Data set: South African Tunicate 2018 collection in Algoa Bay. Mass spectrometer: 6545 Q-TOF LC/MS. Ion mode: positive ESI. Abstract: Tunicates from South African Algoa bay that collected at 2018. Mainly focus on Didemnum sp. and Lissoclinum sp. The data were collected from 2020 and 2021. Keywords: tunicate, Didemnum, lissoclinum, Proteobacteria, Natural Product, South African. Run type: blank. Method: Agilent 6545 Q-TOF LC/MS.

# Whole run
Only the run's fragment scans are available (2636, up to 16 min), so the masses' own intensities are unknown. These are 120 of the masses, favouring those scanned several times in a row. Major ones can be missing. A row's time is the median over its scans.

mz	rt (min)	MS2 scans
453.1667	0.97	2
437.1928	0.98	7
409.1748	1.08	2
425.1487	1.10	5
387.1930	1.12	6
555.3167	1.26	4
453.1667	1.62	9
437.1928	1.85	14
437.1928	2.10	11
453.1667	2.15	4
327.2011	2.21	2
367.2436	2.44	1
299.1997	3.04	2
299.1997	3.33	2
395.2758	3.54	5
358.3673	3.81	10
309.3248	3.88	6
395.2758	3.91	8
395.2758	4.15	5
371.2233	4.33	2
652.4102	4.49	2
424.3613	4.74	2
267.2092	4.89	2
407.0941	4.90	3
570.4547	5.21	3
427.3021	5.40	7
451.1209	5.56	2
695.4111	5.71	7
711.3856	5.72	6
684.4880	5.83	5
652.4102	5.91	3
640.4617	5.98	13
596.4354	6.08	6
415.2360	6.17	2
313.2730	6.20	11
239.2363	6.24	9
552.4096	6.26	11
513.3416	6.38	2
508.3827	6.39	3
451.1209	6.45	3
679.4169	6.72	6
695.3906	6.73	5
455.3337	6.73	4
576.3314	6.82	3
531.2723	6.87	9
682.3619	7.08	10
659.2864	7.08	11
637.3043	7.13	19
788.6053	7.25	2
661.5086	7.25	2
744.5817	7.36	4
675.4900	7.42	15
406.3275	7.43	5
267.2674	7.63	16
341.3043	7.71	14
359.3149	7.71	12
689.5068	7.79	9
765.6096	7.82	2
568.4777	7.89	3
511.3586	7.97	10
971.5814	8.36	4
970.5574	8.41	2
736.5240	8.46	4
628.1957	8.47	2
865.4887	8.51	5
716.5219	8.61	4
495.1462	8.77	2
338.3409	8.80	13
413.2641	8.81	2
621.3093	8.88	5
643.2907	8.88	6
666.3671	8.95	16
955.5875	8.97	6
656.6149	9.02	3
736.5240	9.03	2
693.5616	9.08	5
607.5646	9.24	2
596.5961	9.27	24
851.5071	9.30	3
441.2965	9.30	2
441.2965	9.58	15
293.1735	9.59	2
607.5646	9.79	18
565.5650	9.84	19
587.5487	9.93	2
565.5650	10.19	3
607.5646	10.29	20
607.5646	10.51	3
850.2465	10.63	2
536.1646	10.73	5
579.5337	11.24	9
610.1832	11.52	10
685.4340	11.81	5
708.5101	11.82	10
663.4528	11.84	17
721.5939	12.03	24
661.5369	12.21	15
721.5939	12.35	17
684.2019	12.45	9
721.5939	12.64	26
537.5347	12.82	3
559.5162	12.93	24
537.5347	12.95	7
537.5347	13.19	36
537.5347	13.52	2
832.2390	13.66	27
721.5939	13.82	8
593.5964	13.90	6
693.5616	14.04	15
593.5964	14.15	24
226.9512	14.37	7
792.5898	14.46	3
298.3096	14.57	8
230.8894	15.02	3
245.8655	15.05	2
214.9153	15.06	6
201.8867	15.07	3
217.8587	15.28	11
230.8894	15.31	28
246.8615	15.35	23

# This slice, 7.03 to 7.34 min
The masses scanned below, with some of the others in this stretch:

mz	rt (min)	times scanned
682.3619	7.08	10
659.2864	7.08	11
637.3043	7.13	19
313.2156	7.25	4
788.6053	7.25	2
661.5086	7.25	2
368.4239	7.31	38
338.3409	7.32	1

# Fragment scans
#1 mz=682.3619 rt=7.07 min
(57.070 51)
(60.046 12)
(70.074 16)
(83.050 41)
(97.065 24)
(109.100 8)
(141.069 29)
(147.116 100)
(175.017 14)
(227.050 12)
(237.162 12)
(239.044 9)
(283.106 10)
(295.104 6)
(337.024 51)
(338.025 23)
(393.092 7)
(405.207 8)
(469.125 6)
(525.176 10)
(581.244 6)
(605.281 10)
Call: Formula only (level 4): C37H44FN9O3, [M+H]+.
Peak formulas, by exact mass:
605.281 = C34H34FN8O2+
581.244 = C31H30FN8O3+
525.176 = C27H22FN8O3+
393.092 = C26H14FO3+
295.104 = C13H11N8O+
237.162 = C10H22FN2O3+
147.116 = C11H15+
141.069 = C11H9+
97.065 = C6H9O+
83.050 = C5H7O+
57.070 = C4H9+

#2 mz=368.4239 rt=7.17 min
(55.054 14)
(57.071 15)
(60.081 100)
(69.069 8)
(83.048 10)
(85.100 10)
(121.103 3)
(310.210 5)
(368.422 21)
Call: Ion C25H54N+, likely [M]+ of C25H54N; structure open. Likely class: Organonitrogen compounds.
Possible structures for C25H54N [M]+ (probability):
docosyl(trimethyl)azanium, CCCCCCCCCCCCCCCCCCCCCC[N+](C)(C)C (0.61)
not listed (0.39)
Peak formulas, by exact mass:
368.422 = C25H54N+ (precursor)
85.100 = C6H13+
69.069 = C5H9+
60.081 = C3H10N+
57.071 = C4H9+
55.054 = C4H7+

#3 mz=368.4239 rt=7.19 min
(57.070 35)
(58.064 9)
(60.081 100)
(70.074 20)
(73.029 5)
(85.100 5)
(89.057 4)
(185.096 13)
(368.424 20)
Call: Ion C25H54N+, likely [M]+ of C25H54N; structure open. Likely class: Organonitrogen compounds.
Possible structures for C25H54N [M]+ (probability):
docosyl(trimethyl)azanium, CCCCCCCCCCCCCCCCCCCCCC[N+](C)(C)C (0.62)
not listed (0.38)
Peak formulas, by exact mass:
368.424 = C25H54N+ (precursor)
60.081 = C3H10N+
58.064 = C3H8N+
57.070 = C4H9+

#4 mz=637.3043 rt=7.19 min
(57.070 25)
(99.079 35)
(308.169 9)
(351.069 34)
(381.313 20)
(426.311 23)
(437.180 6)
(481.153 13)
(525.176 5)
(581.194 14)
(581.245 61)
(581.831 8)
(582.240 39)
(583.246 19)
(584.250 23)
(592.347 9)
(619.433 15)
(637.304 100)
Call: Tentative composition C23H46N6NaO13+. A better scan would help confirm this.

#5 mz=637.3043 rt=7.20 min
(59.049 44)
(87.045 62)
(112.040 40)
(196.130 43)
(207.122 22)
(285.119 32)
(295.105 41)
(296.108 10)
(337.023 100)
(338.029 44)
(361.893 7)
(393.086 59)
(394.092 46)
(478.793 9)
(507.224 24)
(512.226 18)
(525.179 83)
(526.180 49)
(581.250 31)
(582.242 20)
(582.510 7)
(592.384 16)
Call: [M+Na]+ of C23H46N6O13; a weak lead is Neomycin, NCC1OC(OC2C(CO)OC(OC3C(O)C(N)CC(N)C3OC3OC(CN)C(O)C(O)C3N)C2O)C(N)C(O)C1O or something close to it. A better scan would help confirm this.
Peak formulas, by exact mass:
525.179 = C15H30N6NaO13+
196.130 = C9H19NNaO2+
112.040 = C5H6NO2+
87.045 = C4H7O2+
59.049 = C3H7O+

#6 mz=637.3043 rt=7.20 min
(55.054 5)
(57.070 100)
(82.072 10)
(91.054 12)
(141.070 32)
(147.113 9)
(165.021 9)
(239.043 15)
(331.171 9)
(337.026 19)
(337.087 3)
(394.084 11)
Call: [M+Na]+ of C23H46N6O13; a weak lead is Neomycin, NCC1OC(OC2C(CO)OC(OC3C(O)C(N)CC(N)C3OC3OC(CN)C(O)C(O)C3N)C2O)C(N)C(O)C1O or something close to it. A better scan would help confirm this.
Peak formulas, by exact mass:
147.113 = C6H15N2O2+
141.070 = C11H9+
91.054 = C7H7+
57.070 = C4H9+
55.054 = C4H7+

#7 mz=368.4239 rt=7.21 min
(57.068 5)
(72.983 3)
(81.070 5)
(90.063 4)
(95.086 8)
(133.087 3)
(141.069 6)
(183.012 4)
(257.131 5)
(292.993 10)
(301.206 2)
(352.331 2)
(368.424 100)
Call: Composition C25H54N+; not identified further. A better scan would help confirm this.

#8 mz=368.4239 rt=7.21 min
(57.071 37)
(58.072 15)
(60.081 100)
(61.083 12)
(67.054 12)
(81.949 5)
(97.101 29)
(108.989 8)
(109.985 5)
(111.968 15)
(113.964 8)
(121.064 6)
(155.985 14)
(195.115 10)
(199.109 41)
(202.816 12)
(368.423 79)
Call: Tentative composition C25H54N+. Likely class: Organonitrogen compounds. A better scan would help confirm this.
Possible structures for C25H54N [M]+ (probability):
methyltrioctylammonium, CCCCCCCC[N+](C)(CCCCCCCC)CCCCCCCC (0.18)
not listed (0.82)
Peak formulas, by exact mass:
368.423 = C25H54N+ (precursor)
97.101 = C7H13+
60.081 = C3H10N+
57.071 = C4H9+

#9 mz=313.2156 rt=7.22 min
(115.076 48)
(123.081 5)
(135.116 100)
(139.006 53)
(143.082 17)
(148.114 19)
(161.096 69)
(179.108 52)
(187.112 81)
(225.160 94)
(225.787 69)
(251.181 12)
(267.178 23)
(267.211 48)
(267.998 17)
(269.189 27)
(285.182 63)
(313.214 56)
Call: Losses from the precursor: CH2O2 to 267.211. Fragments with one fitting formula: 135.116 C10H15+, 115.076 C6H11O2+.

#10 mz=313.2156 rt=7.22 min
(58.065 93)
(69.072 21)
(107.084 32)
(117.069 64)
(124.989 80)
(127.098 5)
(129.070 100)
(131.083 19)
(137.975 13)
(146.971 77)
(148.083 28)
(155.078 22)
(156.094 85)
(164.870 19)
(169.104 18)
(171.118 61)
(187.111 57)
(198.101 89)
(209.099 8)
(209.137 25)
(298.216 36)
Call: Ion C21H29O2+, likely [M+H]+ of C21H28O2; structure open. Some main peaks are unassigned, so the spectrum may be mixed.

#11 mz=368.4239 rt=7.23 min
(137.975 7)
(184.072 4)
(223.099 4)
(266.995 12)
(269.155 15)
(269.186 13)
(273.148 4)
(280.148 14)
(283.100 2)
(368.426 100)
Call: Tentative composition C25H54N+. A better scan would help confirm this.

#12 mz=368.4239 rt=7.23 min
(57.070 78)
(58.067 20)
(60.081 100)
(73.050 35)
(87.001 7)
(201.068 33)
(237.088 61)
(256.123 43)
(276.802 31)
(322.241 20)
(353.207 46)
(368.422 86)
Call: Fragments with one fitting formula: 60.081 C3H10N+, 57.070 C4H9+.

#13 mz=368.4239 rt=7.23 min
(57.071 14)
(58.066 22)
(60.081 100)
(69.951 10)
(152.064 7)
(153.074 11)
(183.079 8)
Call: Composition C25H54N+; not identified further. Likely class: Organonitrogen compounds. A better scan would help confirm this.
Peak formulas, by exact mass:
60.081 = C3H10N+
58.066 = C3H8N+

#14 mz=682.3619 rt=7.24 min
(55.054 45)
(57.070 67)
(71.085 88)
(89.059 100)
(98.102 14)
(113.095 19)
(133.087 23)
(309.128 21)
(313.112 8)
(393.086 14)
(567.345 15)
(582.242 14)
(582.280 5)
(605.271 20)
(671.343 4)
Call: Fragments with one fitting formula: 89.059 C4H9O2+, 71.085 C5H11+, 57.070 C4H9+, 55.054 C4H7+. Possible markers: 89.059 (polyethylene glycol unit).

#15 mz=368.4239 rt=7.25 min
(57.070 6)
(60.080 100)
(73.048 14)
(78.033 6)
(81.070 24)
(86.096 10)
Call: [M]+ of C25H54N; a weak lead is docosyl(trimethyl)azanium, CCCCCCCCCCCCCCCCCCCCCC[N+](C)(C)C or something close to it.
Possible structures for C25H54N [M]+ (probability):
docosyl(trimethyl)azanium, CCCCCCCCCCCCCCCCCCCCCC[N+](C)(C)C (0.38)
not listed (0.62)
Peak formulas, by exact mass:
86.096 = C5H12N+
60.080 = C3H10N+
57.070 = C4H9+

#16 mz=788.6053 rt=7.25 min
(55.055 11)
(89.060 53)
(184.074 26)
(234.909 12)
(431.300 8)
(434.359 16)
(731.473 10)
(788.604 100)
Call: Fragments with one fitting formula: 89.060 C4H9O2+, 55.055 C4H7+. Possible markers: 89.060 (polyethylene glycol unit).

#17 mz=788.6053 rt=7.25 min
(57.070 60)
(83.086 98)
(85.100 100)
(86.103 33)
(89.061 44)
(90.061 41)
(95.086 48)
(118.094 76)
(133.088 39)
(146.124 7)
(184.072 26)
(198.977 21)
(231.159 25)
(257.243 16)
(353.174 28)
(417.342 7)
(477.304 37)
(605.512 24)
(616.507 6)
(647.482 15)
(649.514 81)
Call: Tentative composition C40H86NO13+. A better scan would help confirm this.

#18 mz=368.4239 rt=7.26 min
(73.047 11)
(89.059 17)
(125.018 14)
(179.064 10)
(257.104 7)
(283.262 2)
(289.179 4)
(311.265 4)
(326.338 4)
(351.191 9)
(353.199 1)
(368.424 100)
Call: Tentative composition C25H54N+. A better scan would help confirm this.

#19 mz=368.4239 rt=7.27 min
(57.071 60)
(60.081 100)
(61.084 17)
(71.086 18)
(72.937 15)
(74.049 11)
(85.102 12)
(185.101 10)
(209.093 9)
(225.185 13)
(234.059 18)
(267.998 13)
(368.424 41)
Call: Composition C25H54N+; not identified further. A better scan would help confirm this.

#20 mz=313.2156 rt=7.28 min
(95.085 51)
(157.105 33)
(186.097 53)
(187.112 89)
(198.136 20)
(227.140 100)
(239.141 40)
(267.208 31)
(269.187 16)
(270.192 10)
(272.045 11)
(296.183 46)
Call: Tentative composition C21H29O2+.

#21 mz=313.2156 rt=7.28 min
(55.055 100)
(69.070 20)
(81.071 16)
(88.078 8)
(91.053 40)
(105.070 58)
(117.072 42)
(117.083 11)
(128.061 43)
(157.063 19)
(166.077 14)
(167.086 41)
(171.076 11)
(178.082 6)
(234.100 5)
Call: Tentative composition C21H29O2+.
Peak formulas, by exact mass:
167.086 = C13H11+
166.077 = C13H10+•
128.061 = C10H8+•
105.070 = C8H9+
91.053 = C7H7+
81.071 = C6H9+
69.070 = C5H9+
55.055 = C4H7+

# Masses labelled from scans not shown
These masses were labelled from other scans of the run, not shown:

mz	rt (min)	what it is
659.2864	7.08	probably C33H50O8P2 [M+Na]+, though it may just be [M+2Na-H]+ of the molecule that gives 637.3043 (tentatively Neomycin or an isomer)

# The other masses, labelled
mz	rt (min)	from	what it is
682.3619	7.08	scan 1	probably C37H44FN9O3 [M+H]+
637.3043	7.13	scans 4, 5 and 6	tentatively Neomycin or an isomer, C23H46N6O13 [M+Na]+
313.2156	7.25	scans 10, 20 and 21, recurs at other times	probably C21H28O2 [M+H]+ (the spectrum may be mixed) (perhaps background, or a peak's tail)
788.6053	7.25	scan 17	tentatively C40H86NO13+
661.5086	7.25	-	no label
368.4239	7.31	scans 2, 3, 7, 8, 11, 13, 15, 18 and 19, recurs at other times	tentatively docosyl(trimethyl)azanium or an isomer, C25H54N [M]+, usually a lab contaminant (perhaps background, or a peak's tail)
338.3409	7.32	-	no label